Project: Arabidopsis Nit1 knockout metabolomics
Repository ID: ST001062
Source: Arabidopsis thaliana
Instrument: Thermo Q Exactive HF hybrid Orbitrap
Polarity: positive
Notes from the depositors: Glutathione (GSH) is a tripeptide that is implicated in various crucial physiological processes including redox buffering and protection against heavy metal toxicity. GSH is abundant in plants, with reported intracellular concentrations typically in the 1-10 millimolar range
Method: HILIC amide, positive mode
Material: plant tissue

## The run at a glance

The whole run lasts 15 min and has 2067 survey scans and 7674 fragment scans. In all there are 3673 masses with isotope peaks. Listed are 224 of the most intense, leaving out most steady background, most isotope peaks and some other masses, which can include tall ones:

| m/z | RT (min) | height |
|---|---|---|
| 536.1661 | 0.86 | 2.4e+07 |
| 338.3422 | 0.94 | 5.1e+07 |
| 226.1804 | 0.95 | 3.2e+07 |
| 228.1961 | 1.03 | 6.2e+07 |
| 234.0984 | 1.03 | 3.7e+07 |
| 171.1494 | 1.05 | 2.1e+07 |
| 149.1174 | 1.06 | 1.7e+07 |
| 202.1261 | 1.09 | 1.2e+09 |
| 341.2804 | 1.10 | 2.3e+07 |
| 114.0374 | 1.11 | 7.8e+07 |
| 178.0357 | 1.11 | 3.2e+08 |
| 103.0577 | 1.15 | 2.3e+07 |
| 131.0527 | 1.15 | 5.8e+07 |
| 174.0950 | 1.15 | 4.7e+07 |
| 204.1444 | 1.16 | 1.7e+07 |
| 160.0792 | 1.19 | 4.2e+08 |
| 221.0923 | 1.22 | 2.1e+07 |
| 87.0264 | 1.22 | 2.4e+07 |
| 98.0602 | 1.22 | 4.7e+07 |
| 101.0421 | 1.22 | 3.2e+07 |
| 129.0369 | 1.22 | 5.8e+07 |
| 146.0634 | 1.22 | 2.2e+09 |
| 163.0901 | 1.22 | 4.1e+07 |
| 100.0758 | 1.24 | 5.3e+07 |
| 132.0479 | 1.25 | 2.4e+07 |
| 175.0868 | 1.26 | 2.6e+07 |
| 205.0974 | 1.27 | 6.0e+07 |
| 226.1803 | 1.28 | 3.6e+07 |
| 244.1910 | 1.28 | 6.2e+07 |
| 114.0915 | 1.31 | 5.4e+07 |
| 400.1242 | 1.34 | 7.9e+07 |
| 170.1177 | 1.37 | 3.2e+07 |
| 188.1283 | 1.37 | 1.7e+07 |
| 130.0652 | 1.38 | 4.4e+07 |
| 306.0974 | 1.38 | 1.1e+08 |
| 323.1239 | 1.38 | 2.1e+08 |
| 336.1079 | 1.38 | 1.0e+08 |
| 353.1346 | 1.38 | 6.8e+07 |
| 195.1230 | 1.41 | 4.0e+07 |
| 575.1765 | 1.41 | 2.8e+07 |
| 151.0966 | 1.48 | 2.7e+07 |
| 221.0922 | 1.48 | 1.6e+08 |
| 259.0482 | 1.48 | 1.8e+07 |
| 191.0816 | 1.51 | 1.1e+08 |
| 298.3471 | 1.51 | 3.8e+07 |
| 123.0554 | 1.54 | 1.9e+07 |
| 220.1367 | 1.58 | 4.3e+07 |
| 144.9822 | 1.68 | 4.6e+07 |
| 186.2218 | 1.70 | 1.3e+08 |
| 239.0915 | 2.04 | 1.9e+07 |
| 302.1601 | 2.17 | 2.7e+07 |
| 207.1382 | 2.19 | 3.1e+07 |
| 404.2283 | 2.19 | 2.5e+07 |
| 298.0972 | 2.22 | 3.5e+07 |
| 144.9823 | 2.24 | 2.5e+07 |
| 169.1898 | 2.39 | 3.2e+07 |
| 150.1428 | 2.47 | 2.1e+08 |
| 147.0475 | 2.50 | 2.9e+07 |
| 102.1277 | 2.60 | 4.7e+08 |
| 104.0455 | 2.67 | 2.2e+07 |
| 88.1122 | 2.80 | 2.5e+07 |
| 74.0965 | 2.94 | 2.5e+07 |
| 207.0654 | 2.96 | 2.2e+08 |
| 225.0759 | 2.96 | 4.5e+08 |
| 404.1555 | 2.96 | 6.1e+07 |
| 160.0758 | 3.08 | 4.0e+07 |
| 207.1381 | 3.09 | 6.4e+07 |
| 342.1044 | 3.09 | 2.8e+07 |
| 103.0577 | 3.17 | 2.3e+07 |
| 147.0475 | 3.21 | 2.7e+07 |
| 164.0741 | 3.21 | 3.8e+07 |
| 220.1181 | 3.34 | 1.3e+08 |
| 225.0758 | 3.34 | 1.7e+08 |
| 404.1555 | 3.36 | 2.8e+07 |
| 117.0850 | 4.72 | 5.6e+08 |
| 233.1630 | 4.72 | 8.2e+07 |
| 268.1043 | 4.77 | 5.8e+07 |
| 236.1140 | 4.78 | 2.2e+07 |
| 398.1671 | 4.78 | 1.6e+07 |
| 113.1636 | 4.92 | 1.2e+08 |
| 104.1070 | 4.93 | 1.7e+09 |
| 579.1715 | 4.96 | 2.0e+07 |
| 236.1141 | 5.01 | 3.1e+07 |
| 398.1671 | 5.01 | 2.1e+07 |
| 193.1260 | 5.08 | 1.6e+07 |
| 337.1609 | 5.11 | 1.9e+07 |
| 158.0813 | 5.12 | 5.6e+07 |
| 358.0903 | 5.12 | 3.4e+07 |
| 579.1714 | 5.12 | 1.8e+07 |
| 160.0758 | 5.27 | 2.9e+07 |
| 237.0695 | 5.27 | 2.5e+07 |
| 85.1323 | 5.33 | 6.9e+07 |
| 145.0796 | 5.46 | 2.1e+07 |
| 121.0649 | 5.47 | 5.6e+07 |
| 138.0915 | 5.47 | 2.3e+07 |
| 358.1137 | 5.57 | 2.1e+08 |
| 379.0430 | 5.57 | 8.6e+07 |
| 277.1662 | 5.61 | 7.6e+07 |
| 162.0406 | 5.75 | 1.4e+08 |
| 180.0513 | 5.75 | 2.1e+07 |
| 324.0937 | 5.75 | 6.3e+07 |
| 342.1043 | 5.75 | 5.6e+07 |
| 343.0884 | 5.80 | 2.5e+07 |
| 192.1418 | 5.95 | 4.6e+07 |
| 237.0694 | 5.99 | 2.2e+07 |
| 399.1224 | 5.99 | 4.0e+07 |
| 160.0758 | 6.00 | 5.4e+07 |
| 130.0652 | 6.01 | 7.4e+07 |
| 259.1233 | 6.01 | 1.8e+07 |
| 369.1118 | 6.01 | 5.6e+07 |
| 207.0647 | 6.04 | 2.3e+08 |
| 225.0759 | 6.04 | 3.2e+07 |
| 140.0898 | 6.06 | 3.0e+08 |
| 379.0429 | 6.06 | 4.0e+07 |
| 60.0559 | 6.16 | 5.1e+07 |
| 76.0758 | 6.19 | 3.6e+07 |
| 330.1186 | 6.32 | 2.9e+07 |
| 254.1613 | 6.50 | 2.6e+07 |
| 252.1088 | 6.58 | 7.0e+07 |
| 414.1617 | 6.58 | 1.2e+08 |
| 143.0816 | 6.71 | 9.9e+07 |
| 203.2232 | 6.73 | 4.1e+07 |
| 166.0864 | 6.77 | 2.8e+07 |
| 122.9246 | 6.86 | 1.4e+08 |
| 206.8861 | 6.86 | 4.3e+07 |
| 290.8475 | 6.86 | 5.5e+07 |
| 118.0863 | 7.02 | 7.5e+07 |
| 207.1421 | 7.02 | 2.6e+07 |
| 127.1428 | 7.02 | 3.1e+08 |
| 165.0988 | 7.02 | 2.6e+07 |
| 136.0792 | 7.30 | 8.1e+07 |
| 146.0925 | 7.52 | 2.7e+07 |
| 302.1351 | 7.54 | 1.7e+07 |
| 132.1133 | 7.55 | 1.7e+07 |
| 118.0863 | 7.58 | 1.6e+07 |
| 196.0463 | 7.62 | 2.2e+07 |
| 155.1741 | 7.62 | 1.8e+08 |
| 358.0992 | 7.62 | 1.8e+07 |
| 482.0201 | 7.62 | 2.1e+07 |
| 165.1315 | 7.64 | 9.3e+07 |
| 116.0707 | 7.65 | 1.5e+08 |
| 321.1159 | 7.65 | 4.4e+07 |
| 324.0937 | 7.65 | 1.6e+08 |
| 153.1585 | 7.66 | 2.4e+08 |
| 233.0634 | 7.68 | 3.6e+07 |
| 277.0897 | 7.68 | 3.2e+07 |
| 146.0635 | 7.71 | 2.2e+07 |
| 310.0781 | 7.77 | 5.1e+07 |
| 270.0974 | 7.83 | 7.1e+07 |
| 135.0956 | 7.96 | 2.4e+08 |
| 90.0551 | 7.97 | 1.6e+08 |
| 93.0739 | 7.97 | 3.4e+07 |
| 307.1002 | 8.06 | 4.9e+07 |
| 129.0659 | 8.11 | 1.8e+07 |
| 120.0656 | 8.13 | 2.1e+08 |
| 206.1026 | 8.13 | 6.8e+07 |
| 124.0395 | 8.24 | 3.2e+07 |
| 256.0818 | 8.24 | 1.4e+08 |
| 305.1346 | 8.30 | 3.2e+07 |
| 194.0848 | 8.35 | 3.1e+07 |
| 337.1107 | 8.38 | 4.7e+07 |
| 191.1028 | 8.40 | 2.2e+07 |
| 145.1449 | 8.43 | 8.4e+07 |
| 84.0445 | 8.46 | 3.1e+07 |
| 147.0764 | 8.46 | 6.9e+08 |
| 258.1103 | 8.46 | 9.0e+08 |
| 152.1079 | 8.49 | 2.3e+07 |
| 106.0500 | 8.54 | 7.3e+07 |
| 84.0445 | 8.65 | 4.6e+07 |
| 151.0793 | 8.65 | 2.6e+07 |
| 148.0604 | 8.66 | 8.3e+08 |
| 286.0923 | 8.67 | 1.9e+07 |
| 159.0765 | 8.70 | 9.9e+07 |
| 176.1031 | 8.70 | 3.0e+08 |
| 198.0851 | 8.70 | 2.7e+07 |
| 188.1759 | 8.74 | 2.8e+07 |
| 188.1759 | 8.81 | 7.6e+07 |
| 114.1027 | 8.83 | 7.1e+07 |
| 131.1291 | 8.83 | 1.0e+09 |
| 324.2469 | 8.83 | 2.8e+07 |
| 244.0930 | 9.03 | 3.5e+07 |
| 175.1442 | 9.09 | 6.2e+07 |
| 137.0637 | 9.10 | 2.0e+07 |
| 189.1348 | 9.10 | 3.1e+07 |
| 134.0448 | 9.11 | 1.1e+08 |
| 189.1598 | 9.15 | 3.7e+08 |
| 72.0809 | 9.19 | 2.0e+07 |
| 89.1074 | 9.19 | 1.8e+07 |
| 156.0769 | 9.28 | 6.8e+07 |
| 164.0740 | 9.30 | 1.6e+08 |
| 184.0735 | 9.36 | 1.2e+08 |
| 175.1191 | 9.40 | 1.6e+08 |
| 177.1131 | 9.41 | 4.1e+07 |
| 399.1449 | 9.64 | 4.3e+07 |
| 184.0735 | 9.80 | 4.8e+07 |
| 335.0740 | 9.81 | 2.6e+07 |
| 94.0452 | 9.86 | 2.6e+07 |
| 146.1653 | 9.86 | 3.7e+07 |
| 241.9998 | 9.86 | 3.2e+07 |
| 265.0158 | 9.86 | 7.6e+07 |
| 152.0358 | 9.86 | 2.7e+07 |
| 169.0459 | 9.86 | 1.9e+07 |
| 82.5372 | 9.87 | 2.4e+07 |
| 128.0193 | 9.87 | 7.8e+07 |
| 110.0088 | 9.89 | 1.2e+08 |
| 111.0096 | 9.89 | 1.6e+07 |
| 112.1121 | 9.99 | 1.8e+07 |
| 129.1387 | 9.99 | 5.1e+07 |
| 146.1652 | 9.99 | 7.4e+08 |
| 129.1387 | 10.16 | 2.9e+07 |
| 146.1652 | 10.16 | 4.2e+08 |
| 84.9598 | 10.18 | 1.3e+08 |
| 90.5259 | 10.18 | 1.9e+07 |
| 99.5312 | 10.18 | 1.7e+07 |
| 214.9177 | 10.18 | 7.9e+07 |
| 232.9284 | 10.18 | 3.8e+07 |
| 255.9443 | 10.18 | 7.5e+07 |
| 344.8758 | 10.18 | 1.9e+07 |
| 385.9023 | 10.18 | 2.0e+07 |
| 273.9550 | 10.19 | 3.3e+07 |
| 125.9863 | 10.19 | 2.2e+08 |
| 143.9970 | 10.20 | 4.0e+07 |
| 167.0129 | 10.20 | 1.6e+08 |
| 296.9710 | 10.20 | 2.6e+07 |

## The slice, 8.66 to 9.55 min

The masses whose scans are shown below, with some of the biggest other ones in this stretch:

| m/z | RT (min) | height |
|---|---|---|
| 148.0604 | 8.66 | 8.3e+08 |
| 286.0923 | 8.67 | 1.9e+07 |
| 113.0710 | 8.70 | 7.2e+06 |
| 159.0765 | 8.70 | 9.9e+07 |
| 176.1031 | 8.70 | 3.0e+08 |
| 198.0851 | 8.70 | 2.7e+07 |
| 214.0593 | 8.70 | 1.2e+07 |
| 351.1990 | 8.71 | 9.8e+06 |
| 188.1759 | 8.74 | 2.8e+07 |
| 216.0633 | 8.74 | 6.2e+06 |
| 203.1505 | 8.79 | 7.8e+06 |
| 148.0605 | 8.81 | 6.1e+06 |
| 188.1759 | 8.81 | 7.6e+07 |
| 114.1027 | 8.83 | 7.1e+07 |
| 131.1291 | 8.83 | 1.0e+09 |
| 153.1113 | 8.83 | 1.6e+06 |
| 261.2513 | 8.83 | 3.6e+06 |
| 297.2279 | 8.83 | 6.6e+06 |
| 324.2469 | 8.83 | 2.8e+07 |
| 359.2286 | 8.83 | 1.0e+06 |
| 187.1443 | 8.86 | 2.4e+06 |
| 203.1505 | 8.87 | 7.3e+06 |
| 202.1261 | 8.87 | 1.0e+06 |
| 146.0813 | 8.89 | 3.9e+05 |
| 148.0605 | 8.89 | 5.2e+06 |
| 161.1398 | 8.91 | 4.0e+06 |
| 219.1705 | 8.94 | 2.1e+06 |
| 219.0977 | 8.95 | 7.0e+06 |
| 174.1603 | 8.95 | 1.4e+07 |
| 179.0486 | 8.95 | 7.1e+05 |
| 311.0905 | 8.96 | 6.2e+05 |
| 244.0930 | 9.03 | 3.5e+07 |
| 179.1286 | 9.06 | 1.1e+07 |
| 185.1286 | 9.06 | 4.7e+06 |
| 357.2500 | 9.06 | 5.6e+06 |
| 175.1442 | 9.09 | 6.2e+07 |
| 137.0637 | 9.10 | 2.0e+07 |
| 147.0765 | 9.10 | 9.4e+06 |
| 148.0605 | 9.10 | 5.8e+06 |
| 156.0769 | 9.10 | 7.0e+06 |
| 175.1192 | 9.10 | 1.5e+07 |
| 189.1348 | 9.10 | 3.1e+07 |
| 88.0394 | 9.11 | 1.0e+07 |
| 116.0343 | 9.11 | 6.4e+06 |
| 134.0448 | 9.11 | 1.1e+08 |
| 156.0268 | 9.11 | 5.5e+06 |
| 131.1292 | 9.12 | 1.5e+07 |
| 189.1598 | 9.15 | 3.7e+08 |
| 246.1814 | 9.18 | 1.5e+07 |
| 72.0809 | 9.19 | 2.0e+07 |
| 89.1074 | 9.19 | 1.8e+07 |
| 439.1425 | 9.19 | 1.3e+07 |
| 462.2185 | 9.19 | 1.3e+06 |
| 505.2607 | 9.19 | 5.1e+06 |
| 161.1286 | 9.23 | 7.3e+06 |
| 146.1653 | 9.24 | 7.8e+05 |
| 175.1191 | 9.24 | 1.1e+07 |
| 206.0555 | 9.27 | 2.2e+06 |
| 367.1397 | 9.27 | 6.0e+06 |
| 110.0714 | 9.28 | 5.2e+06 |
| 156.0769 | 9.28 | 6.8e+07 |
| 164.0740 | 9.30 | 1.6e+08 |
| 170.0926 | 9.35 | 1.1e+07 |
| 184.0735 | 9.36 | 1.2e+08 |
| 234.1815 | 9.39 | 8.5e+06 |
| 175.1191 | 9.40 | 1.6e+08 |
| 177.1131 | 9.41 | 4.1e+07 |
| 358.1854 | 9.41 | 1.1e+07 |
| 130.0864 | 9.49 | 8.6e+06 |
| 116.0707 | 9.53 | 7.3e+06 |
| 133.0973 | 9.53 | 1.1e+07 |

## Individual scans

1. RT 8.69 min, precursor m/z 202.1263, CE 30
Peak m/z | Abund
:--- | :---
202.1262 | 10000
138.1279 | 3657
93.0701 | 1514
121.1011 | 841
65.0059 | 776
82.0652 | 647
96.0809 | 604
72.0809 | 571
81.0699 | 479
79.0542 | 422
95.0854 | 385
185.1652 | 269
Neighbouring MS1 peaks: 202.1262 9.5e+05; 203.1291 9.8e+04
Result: Tentative: 9-methanesulfinylnonanenitrile (C10H19NOS, [M+H]+), CS(=O)CCCCCCCCC#N, or a close isomer.
Fragment ions: m/z 79.0542 C6H7+; m/z 81.0699 C6H9+; m/z 82.0652 C5H8N+; m/z 93.0701 C7H9+; m/z 95.0854 C7H11+; m/z 96.0809 C6H10N+; m/z 121.1011 C9H13+; m/z 138.1279 C9H16N+ (loss of CH4OS); m/z 202.1262 C10H20NOS+ precursor

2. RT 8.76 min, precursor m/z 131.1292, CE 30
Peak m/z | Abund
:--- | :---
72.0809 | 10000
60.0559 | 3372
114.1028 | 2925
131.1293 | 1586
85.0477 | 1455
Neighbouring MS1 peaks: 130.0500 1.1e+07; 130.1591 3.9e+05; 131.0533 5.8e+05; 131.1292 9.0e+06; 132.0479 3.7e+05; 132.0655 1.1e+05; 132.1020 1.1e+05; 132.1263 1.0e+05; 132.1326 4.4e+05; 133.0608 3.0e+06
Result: Ion formula C5H15N4+; adduct and structure open.
Fragment ions: m/z 72.0809 C4H10N+ (loss of CH5N3); m/z 114.1028 C5H12N3+ (loss of NH3); m/z 131.1293 C5H15N4+ precursor

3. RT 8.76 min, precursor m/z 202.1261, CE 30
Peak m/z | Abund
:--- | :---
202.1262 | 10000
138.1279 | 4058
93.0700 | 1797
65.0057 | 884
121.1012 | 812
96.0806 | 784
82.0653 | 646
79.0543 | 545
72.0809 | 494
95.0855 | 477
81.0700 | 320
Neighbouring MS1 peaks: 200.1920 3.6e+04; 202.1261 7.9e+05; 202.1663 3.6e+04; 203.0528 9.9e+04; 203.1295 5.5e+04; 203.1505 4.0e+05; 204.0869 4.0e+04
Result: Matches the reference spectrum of 9-methanesulfinylnonanenitrile. Formula C10H19NOS, ion [M+H]+, structure CS(=O)CCCCCCCCC#N.
Fragment ions: m/z 79.0543 C6H7+; m/z 81.0700 C6H9+; m/z 82.0653 C5H8N+ (*CCCCC#N); m/z 93.0700 C7H9+; m/z 95.0855 C7H11+; m/z 96.0806 C6H10N+ (*CCCCCC#N); m/z 121.1012 C9H13+; m/z 138.1279 C9H16N+ (*CCCCCCCCC#N); m/z 202.1262 C10H20NOS+ precursor

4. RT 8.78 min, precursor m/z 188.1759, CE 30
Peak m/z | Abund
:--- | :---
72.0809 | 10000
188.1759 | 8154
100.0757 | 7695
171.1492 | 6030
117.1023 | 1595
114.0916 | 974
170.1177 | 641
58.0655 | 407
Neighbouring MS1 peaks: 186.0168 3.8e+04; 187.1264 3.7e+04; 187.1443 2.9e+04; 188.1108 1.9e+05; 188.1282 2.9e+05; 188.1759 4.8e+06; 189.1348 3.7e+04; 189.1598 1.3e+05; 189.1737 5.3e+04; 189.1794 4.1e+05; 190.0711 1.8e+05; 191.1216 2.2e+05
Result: [M+H]+ of N1-Acetylspermidine (C9H21N3O); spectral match. CC(=O)NCCCNCCCCN.
Fragment ions: m/z 58.0655 C3H8N+; m/z 72.0809 C4H10N+ (*CCCCN); m/z 100.0757 C5H10NO+ (*CCCNC(C)=O); m/z 114.0916 C6H12NO+ (loss of C3H10N2); m/z 117.1023 C5H13N2O+ (*NCCCNC(C)=O); m/z 171.1492 C9H19N2O+ (loss of NH3); m/z 188.1759 C9H22N3O+ precursor

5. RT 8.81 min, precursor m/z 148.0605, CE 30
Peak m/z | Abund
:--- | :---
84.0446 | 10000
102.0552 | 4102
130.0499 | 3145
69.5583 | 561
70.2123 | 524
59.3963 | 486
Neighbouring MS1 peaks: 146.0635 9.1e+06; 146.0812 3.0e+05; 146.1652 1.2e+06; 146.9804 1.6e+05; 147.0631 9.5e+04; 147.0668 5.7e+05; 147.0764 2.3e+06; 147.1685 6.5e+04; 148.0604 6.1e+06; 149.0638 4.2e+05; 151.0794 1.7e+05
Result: glutamic acid, NC(CCC(=O)O)C(=O)O; C5H9NO4, [M+H]+. No standard was run.
Possible structures for C5H9NO4 [M+H]+ (probability): glutamic acid, NC(CCC(=O)O)C(=O)O: 0.94; none of these: 0.06
Fragment ions: m/z 84.0446 C4H6NO+ (loss of CH2O2 + H2O); m/z 102.0552 C4H8NO2+ (loss of CH2O2); m/z 130.0499 C5H8NO3+ (loss of H2O)

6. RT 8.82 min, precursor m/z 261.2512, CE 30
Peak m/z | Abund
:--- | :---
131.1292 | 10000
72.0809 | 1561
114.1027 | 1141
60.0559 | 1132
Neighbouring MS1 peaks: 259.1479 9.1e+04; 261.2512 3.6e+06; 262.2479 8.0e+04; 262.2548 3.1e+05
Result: Comes out with scan 2, and the two masses fit one molecule, C5H14N4, as [M+H]+ there and [2M+H]+ here. That would make the ion C10H29N8+.
Fragment ions: m/z 72.0809 C4H10N+; m/z 114.1027 C5H12N3+; m/z 131.1292 C5H15N4+

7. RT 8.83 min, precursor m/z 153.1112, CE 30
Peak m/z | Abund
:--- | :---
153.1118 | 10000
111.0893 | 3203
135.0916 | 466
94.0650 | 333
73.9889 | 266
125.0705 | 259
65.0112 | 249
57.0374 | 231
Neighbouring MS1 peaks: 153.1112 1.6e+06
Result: Appears at about the same time as scan 2, and the two masses fit one molecule, C5H14N4, as [M+H]+ there and [M+Na]+ here. The ion is then C5H14N4Na+.
Possible structures for C5H14N4 [M+Na]+ (probability): Agmatine, N=C(N)NCCCCN: 0.33; CN(CCCN)C(=N)N (in silico): 0.04; none of these: 0.63
Fragment ions: m/z 111.0893 C4H12N2Na+ (loss of CH2N2); m/z 153.1118 C5H14N4Na+ precursor

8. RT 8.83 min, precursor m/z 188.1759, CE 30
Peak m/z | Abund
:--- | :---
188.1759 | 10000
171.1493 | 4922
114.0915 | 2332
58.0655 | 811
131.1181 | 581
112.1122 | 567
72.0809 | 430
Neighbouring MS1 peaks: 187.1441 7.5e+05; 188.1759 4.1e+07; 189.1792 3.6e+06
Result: Putatively N8-Acetylspermidine (C9H21N3O, [M+H]+): CC(O)=NCCCCNCCCN.
Fragment ions: m/z 58.0655 C3H8N+; m/z 72.0809 C4H10N+; m/z 112.1122 C7H14N+ (loss of C2H8N2O); m/z 114.0915 C6H12NO+ (*CCCCN=C(C)O); m/z 131.1181 C6H15N2O+ (*NCCCCN=C(C)O); m/z 171.1493 C9H19N2O+ (loss of NH3); m/z 188.1759 C9H22N3O+ precursor

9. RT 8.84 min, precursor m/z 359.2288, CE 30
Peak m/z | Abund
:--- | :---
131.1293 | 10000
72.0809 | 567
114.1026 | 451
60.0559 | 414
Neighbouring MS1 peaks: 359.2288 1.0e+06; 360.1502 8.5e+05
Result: Fragments with one fitting formula: 131.1293 C5H15N4+, 72.0809 C4H10N+. Formula candidates: C16H31N4O5+ 0.43. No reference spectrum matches.

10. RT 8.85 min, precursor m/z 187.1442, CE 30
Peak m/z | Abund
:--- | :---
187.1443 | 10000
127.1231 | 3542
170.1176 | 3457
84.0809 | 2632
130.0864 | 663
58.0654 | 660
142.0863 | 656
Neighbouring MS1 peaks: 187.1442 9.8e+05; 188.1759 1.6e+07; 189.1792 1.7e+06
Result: C9H19N2O2+; most likely C9H18N2O2 as [M+H]+. No structure assigned.
Possible structures for C9H18N2O2 [M+H]+ (probability): 2-[1-(3-aminopropyl)pyrrolidin-2-yl]acetic acid, NCCCN1CCCC1CC(=O)O: 0.44; none of these: 0.56
Fragment ions: m/z 58.0654 C3H8N+; m/z 84.0809 C5H10N+; m/z 127.1231 C7H15N2+ (loss of C2H4O2); m/z 130.0864 C6H12NO2+ (loss of C3H7N); m/z 142.0863 C7H12NO2+ (loss of C2H7N); m/z 170.1176 C9H16NO2+ (loss of NH3); m/z 187.1443 C9H19N2O2+ precursor

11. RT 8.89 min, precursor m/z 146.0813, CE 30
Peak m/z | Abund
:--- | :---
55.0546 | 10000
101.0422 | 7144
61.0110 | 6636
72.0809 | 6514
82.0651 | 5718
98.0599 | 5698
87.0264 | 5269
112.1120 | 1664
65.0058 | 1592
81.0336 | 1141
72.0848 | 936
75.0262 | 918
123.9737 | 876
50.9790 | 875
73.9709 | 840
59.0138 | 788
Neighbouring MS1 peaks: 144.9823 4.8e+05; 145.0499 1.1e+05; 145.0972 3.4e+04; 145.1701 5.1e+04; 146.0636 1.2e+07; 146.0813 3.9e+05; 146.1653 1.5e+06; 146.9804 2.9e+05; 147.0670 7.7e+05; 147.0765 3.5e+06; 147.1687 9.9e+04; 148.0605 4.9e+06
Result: C6H12NO3+; most likely C6H11NO3 as [M+H]+. No structure assigned. The spectrum may be mixed.
Possible structures for C6H11NO3 [M+H]+ (probability): 2-formamido-3-methylbutanoic acid, CC(C)C(NC=O)C(=O)O: 0.07; 3-amino-4-methyl-2-oxopentanoic acid, CC(C)C(N)C(=O)C(=O)O: 0.05; N-Isobutyrylglycine, CC(C)C(=O)NCC(=O)O: 0.04; none of these: 0.84
Fragment ions: m/z 55.0546 C4H7+ (loss of C2H5NO3); m/z 59.0138 C2H3O2+ (loss of C4H9NO); m/z 72.0809 C4H10N+ (loss of C2H2O3); m/z 81.0336 C5H5O+; m/z 82.0651 C5H8N+ (loss of CH2O2 + H2O); m/z 98.0599 C5H8NO+ (loss of CH4O2)

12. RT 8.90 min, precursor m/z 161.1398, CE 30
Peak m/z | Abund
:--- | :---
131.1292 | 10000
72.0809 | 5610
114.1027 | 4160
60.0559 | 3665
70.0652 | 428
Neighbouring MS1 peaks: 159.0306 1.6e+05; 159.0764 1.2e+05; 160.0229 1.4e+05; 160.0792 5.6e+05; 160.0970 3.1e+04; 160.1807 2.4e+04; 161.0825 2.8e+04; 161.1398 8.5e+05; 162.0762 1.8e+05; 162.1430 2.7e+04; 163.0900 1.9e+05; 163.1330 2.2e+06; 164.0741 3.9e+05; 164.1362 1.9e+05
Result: C6H17N4O+; most likely C6H16N4O as [M+H]+. No structure assigned.
Possible structures for C6H16N4O [M+H]+ (probability): NC(N)=NCCCCNCO (in silico): 0.15; NCCCCN=C(N)NCO (in silico): 0.05; none of these: 0.80
Fragment ions: m/z 70.0652 C4H8N+ (loss of C2H9N3O); m/z 72.0809 C4H10N+ (loss of C2H7N3O); m/z 114.1027 C5H12N3+ (loss of CH5NO); m/z 131.1292 C5H15N4+ (loss of CH2O)

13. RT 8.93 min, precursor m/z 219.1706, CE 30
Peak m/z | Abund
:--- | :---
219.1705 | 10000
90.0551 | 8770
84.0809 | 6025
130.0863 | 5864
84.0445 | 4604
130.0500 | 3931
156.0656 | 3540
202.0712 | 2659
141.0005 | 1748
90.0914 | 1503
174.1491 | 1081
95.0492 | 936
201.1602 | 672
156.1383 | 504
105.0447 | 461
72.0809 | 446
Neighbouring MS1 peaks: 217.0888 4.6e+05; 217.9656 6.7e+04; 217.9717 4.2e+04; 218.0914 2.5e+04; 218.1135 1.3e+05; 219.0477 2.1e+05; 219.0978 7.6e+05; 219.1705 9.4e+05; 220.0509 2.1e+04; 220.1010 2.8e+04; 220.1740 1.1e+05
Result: C10H23N2O3+; most likely C10H22N2O3 as [M+H]+. No structure assigned.
Possible structures for C10H22N2O3 [M+H]+ (probability): CCC(O)CNCCCCC(N)C(=O)O (in silico): 0.06; 6-amino-2-(4-hydroxybutylamino)hexanoic acid, NCCCCC(NCCCCO)C(=O)O: 0.04; 6-amino-2-(2-hydroxybutylamino)hexanoic acid, CCC(O)CNC(CCCCN)C(=O)O: 0.04; CC(O)C(C)NCCCCC(N)C(=O)O (in silico): 0.03; NC(CCCCNCCCCO)C(=O)O (in silico): 0.03; none of these: 0.80
Fragment ions: m/z 72.0809 C4H10N+; m/z 84.0445 C4H6NO+; m/z 84.0809 C5H10N+; m/z 90.0551 C3H8NO2+; m/z 90.0914 C4H12NO+; m/z 95.0492 C6H7O+; m/z 130.0863 C6H12NO2+ (loss of C4H11NO); m/z 156.1383 C9H18NO+ (loss of CH5NO2); m/z 174.1491 C9H20NO2+ (loss of CH3NO); m/z 201.1602 C10H21N2O2+ (loss of H2O); m/z 219.1705 C10H23N2O3+ precursor

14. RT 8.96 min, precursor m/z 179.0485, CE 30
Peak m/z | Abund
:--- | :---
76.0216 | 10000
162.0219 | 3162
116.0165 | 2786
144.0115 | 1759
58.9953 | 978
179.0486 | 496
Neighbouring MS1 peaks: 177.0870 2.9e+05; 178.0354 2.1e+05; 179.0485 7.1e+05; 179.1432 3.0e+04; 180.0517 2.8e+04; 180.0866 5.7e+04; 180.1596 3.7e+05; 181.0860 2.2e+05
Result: C5H10N2O3S, seen as [M+H]+. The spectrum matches Cys-gly, NC(CS)C(O)=NCC(=O)O (MSI level 2).
Fragment ions: m/z 58.9953 C2H3S+; m/z 76.0216 C2H6NS+; m/z 116.0165 C4H6NOS+ (loss of CH5NO2); m/z 144.0115 C5H6NO2S+ (loss of H2O + NH3); m/z 162.0219 C5H8NO3S+ (loss of NH3); m/z 179.0486 C5H11N2O3S+ precursor

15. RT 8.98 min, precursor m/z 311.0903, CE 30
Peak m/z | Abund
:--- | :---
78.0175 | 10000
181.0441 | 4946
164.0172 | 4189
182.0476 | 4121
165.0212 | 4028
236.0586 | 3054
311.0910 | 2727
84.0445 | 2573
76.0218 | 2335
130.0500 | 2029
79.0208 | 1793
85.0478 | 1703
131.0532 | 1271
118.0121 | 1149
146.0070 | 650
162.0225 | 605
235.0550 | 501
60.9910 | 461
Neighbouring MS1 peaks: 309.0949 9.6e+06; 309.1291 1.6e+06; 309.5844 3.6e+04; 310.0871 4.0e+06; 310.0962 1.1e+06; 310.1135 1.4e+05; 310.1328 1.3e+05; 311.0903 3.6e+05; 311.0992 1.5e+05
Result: Neutral losses: C2H5NO2 to 236.0586, C5H7NO3 to 182.0476. Fragments with one fitting formula: 130.0500 C5H8NO3+, 84.0445 C4H6NO+. No formula scored well. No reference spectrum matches.

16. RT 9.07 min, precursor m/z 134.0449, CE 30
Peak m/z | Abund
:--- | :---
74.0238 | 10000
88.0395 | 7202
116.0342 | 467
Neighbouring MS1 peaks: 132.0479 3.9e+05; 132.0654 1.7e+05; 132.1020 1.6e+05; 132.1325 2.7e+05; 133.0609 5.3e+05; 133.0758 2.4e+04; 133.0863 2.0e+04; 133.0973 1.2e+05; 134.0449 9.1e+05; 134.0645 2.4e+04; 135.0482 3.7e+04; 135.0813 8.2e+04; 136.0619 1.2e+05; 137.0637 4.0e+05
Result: Aspartic acid, NC(CC(=O)O)C(=O)O; C4H7NO4, [M+H]+. No standard was run. Likely class: Carboxylic acids and derivatives.
Possible structures for C4H7NO4 [M+H]+ (probability): Aspartic acid, NC(CC(=O)O)C(=O)O: 0.97; none of these: 0.03
Fragment ions: m/z 74.0238 C2H4NO2+ (loss of C2H4O2); m/z 88.0395 C3H6NO2+ (loss of CH2O2); m/z 116.0342 C4H6NO3+ (loss of H2O)

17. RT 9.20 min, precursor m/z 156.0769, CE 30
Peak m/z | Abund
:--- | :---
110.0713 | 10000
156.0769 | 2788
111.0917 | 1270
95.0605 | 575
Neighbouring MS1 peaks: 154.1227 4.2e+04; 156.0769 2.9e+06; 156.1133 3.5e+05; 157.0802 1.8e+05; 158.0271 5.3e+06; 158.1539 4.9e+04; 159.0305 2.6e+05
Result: Likely histidine, NC(Cc1c[nH]cn1)C(=O)O (C6H9N3O2, [M+H]+).
Possible structures for C6H9N3O2 [M+H]+ (probability): histidine, NC(Cc1c[nH]cn1)C(=O)O: 0.89; none of these: 0.11
Fragment ions: m/z 95.0605 C5H7N2+ (loss of CH3NO2); m/z 110.0713 C5H8N3+ histidine immonium; m/z 156.0769 C6H10N3O2+ precursor

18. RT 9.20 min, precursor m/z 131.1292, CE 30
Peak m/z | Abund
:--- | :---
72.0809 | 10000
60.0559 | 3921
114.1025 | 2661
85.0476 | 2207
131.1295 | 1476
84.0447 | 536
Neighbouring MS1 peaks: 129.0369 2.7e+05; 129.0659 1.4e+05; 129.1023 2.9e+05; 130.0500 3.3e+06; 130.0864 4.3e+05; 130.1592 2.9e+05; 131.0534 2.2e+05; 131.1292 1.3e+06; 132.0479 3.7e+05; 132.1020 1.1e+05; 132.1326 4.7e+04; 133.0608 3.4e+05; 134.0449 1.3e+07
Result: [M+H]+ of C5H14N4; probably Agmatine, N=C(N)NCCCCN or a near isomer.
Possible structures for C5H14N4 [M+H]+ (probability): Agmatine, N=C(N)NCCCCN: 0.45; none of these: 0.55
Fragment ions: m/z 72.0809 C4H10N+ (loss of CH5N3); m/z 114.1025 C5H12N3+ (loss of NH3); m/z 131.1295 C5H15N4+ precursor

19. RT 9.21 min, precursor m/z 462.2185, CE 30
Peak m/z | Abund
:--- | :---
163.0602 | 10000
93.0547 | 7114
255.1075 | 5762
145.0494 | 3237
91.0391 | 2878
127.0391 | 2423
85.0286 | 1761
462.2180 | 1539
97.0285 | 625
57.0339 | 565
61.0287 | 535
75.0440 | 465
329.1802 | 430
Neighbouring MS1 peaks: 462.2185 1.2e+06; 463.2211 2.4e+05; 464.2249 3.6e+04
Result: C17H36NO13+; most likely C17H32O13 as [M+NH4]+. No structure assigned.
Fragment ions: m/z 57.0339 C3H5O+; m/z 61.0287 C2H5O2+; m/z 75.0440 C3H7O2+; m/z 85.0286 C4H5O2+; m/z 91.0391 C3H7O3+; m/z 93.0547 C3H9O3+; m/z 97.0285 C5H5O2+; m/z 127.0391 C6H7O3+; m/z 145.0494 C6H9O4+; m/z 163.0602 C6H11O5+; m/z 255.1075 C9H19O8+; m/z 329.1802 C13H29O9+; m/z 462.2180 C17H36NO13+ precursor

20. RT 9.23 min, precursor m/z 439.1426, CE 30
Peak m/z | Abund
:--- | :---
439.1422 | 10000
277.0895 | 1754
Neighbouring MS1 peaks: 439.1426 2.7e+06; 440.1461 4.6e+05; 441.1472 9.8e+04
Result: C15H28NaO13+; most likely C15H28O13 as [M+Na]+. No structure assigned. A better scan would help confirm this.
Fragment ions: m/z 277.0895 C9H18NaO8+; m/z 439.1422 C15H28NaO13+ precursor

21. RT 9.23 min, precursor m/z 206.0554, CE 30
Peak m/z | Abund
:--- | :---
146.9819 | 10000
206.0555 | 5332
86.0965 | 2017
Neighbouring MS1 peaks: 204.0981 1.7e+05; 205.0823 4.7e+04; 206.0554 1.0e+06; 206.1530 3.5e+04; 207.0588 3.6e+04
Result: Likely Phosphocholine, C[N+](C)(C)CCOP(=O)([O-])O (C5H14NO4P, [M+Na]+).
Possible structures for C5H14NO4P [M+Na]+ (probability): Phosphocholine, C[N+](C)(C)CCOP(=O)([O-])O: 0.89; none of these: 0.11
Fragment ions: m/z 86.0965 C5H12N+; m/z 146.9819 C2H5NaO4P+ (loss of C3H9N); m/z 206.0555 C5H14NNaO4P+ precursor

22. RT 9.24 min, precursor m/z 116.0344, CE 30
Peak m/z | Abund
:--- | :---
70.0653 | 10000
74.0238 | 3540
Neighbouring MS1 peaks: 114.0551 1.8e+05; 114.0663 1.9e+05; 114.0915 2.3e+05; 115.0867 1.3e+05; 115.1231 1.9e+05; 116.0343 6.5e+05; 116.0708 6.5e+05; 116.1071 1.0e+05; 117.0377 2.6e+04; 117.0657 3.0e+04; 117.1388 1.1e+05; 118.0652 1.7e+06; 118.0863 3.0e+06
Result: Elutes with scan 16, and together they fit one molecule, C4H7NO4, as [M+H]+ there and [M+H-H2O]+ here. The ion is then C4H6NO3+.

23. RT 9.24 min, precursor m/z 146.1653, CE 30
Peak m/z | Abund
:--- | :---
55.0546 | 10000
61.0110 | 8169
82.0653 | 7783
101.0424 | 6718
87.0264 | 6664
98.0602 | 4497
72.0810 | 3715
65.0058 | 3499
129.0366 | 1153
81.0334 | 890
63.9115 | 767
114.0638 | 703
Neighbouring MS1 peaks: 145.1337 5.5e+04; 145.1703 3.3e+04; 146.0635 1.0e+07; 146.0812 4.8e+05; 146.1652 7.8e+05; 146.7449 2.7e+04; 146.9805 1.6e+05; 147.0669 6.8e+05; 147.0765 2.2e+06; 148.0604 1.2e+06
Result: [M+H]+ of C7H19N3; probably spermidine, NCCCCNCCCN or a near isomer. Much of the strong signal is not assigned to this ion. The spectrum may be mixed.

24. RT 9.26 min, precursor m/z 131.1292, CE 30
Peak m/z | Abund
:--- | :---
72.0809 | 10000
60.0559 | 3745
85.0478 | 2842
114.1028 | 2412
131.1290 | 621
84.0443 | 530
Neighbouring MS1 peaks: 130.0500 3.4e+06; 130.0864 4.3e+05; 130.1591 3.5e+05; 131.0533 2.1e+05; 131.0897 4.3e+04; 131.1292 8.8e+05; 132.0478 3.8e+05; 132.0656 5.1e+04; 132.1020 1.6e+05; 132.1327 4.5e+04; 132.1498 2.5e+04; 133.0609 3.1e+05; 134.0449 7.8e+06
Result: [M+H]+ of C5H14N4; probably Agmatine, N=C(N)NCCCCN or a near isomer.
Possible structures for C5H14N4 [M+H]+ (probability): Agmatine, N=C(N)NCCCCN: 0.45; none of these: 0.55
Fragment ions: m/z 72.0809 C4H10N+ (loss of CH5N3); m/z 114.1028 C5H12N3+ (loss of NH3); m/z 131.1290 C5H15N4+ precursor

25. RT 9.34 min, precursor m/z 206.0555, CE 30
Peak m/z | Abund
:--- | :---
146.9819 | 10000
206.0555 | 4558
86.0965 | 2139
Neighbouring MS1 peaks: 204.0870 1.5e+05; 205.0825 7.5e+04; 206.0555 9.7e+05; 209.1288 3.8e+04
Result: Likely Phosphocholine, C[N+](C)(C)CCOP(=O)([O-])O (C5H14NO4P, [M+Na]+).
Possible structures for C5H14NO4P [M+Na]+ (probability): Phosphocholine, C[N+](C)(C)CCOP(=O)([O-])O: 0.89; none of these: 0.11
Fragment ions: m/z 86.0965 C5H12N+; m/z 146.9819 C2H5NaO4P+ (loss of C3H9N); m/z 206.0555 C5H14NNaO4P+ precursor

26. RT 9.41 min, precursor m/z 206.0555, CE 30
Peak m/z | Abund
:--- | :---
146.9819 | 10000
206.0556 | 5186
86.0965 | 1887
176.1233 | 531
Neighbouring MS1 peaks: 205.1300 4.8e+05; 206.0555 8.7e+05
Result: Likely Phosphocholine, C[N+](C)(C)CCOP(=O)([O-])O (C5H14NO4P, [M+Na]+).
Possible structures for C5H14NO4P [M+Na]+ (probability): Phosphocholine, C[N+](C)(C)CCOP(=O)([O-])O: 0.89; none of these: 0.11
Fragment ions: m/z 86.0965 C5H12N+; m/z 146.9819 C2H5NaO4P+ (loss of C3H9N); m/z 206.0556 C5H14NNaO4P+ precursor

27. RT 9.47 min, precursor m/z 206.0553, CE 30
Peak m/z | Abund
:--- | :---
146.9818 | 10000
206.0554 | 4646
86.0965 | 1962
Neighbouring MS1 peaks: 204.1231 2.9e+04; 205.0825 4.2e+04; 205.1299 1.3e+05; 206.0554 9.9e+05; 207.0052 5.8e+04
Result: Likely Phosphocholine, C[N+](C)(C)CCOP(=O)([O-])O (C5H14NO4P, [M+Na]+).
Possible structures for C5H14NO4P [M+Na]+ (probability): Phosphocholine, C[N+](C)(C)CCOP(=O)([O-])O: 0.89; none of these: 0.11
Fragment ions: m/z 86.0965 C5H12N+; m/z 146.9818 C2H5NaO4P+ (loss of C3H9N); m/z 206.0554 C5H14NNaO4P+ precursor

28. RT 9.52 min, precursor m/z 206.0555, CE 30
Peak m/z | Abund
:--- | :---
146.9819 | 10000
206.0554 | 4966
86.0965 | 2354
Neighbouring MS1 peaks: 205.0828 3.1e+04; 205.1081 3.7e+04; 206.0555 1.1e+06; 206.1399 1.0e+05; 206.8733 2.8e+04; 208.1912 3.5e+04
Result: Likely Phosphocholine, C[N+](C)(C)CCOP(=O)([O-])O (C5H14NO4P, [M+Na]+).
Possible structures for C5H14NO4P [M+Na]+ (probability): Phosphocholine, C[N+](C)(C)CCOP(=O)([O-])O: 0.89; none of these: 0.11
Fragment ions: m/z 86.0965 C5H12N+; m/z 146.9819 C2H5NaO4P+ (loss of C3H9N); m/z 206.0554 C5H14NNaO4P+ precursor

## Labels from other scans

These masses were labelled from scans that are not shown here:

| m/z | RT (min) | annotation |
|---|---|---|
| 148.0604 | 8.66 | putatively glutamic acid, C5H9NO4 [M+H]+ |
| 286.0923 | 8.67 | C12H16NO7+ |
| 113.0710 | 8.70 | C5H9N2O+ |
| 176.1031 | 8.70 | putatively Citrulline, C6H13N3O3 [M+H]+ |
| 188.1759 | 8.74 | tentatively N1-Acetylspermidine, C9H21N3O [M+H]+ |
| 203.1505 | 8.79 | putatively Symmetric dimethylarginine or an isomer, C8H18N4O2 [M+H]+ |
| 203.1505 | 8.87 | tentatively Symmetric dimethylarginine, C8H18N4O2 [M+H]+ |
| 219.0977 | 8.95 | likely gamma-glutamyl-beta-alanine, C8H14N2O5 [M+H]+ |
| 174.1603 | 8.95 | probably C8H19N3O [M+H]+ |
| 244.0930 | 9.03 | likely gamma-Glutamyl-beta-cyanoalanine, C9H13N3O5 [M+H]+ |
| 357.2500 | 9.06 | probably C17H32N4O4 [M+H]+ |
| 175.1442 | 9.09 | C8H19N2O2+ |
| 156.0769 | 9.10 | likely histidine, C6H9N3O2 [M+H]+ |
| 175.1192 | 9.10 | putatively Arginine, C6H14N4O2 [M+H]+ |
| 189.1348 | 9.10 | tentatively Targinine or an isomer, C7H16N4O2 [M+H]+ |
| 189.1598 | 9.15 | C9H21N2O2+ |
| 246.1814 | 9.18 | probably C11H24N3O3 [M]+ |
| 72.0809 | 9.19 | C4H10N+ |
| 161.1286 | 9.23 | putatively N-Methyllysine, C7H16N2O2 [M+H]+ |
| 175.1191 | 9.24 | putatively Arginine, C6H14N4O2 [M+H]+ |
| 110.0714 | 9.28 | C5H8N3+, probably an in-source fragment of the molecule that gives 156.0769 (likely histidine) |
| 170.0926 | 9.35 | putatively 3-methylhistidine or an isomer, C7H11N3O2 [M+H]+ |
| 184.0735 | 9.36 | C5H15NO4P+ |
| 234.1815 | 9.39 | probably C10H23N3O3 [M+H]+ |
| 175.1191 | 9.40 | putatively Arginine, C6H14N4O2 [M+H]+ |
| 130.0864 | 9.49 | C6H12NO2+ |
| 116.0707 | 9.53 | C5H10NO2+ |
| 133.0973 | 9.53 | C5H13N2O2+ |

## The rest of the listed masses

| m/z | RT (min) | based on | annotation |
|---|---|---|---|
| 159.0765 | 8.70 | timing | probably [M+H-NH3]+ of the molecule that gives 176.1031 (putatively Citrulline) |
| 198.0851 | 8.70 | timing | probably [M+Na]+ of the molecule that gives 176.1031 (putatively Citrulline) |
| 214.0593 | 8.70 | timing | probably [M+K]+ of the molecule that gives 176.1031 (putatively Citrulline) |
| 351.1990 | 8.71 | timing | probably [2M+H]+ of the molecule that gives 176.1031 (putatively Citrulline) |
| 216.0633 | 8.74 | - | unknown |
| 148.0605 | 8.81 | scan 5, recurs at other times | glutamic acid, C5H9NO4 [M+H]+ (perhaps background, or a peak's tail) |
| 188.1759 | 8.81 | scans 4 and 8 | putatively N1-Acetylspermidine, C9H21N3O [M+H]+ |
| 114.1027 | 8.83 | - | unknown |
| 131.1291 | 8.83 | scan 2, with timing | probably [M+H]+ of the molecule that gives 153.1113 (C5H14N4) |
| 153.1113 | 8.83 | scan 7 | probably C5H14N4 [M+Na]+ |
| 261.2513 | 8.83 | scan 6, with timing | probably [2M+H]+ of the molecule that gives 153.1113 (C5H14N4) |
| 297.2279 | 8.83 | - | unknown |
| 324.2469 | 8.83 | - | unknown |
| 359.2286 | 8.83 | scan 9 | unknown |
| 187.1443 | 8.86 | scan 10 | probably C9H18N2O2 [M+H]+ |
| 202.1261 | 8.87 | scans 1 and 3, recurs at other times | putatively 9-methanesulfinylnonanenitrile, C10H19NOS [M+H]+ (perhaps background, or a peak's tail) |
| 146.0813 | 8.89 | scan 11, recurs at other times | probably C6H11NO3 [M+H]+ (the spectrum may be mixed) (perhaps background, or a peak's tail) |
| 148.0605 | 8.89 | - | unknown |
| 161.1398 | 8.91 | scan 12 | probably C6H16N4O [M+H]+ |
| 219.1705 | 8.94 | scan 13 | probably C10H22N2O3 [M+H]+ |
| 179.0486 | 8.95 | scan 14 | putatively Cys-gly, C5H10N2O3S [M+H]+ |
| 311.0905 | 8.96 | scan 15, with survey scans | probably an isotope peak of 308.0912 |
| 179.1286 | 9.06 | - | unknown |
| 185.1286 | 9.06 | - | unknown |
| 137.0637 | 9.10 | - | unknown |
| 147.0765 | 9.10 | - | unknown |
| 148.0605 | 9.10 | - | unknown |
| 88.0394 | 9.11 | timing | probably an in-source fragment of the molecule that gives 134.0448 (Aspartic acid) |
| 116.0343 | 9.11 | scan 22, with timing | probably [M+H-H2O]+ of the molecule that gives 134.0448 (Aspartic acid) |
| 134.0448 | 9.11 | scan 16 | Aspartic acid, C4H7NO4 [M+H]+ |
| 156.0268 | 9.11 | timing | probably [M+Na]+ of the molecule that gives 134.0448 (Aspartic acid) |
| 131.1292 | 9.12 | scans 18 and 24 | likely Agmatine or an isomer, C5H14N4 [M+H]+ |
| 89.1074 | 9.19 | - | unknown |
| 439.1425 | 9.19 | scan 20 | probably C15H28O13 [M+Na]+ |
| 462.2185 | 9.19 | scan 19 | probably C17H32O13 [M+NH4]+ |
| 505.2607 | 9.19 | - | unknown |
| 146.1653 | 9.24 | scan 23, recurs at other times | likely spermidine or an isomer, C7H19N3 [M+H]+ (the spectrum may be mixed) (perhaps background, or a peak's tail) |
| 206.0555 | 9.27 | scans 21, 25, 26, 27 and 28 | likely Phosphocholine, C5H14NO4P [M+Na]+ |
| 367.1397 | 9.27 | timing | probably [2M+H]+ of the molecule that gives 206.0555 (likely Phosphocholine) |
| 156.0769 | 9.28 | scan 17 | likely histidine, C6H9N3O2 [M+H]+ |
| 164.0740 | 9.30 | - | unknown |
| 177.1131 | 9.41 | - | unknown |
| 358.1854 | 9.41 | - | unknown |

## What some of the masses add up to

- At 8.70 min, 5 masses probably come from one molecule, putatively Citrulline (C6H13N3O3): 176.1031 [M+H]+, 198.0851 [M+Na]+, 214.0593 [M+K]+, 351.1990 [2M+H]+ and 159.0765 [M+H-NH3]+.
- At 8.83 min, 3 masses probably come from one molecule, C5H14N4: 153.1113 [M+Na]+, 131.1291 [M+H]+ and 261.2513 [2M+H]+.
- At 9.11 min, 4 masses probably come from one molecule, Aspartic acid (C4H7NO4): 134.0448 [M+H]+, 156.0268 [M+Na]+, 116.0343 [M+H-H2O]+ and 88.0394 fragment.
- At 9.27 min, 2 masses probably come from one molecule, likely Phosphocholine (C5H14NO4P): 206.0555 [M+Na]+ and 367.1397 [2M+H]+.
- At 9.28 min, 2 masses probably come from one molecule, likely histidine (C6H9N3O2): 156.0769 [M+H]+ and 110.0714 fragment.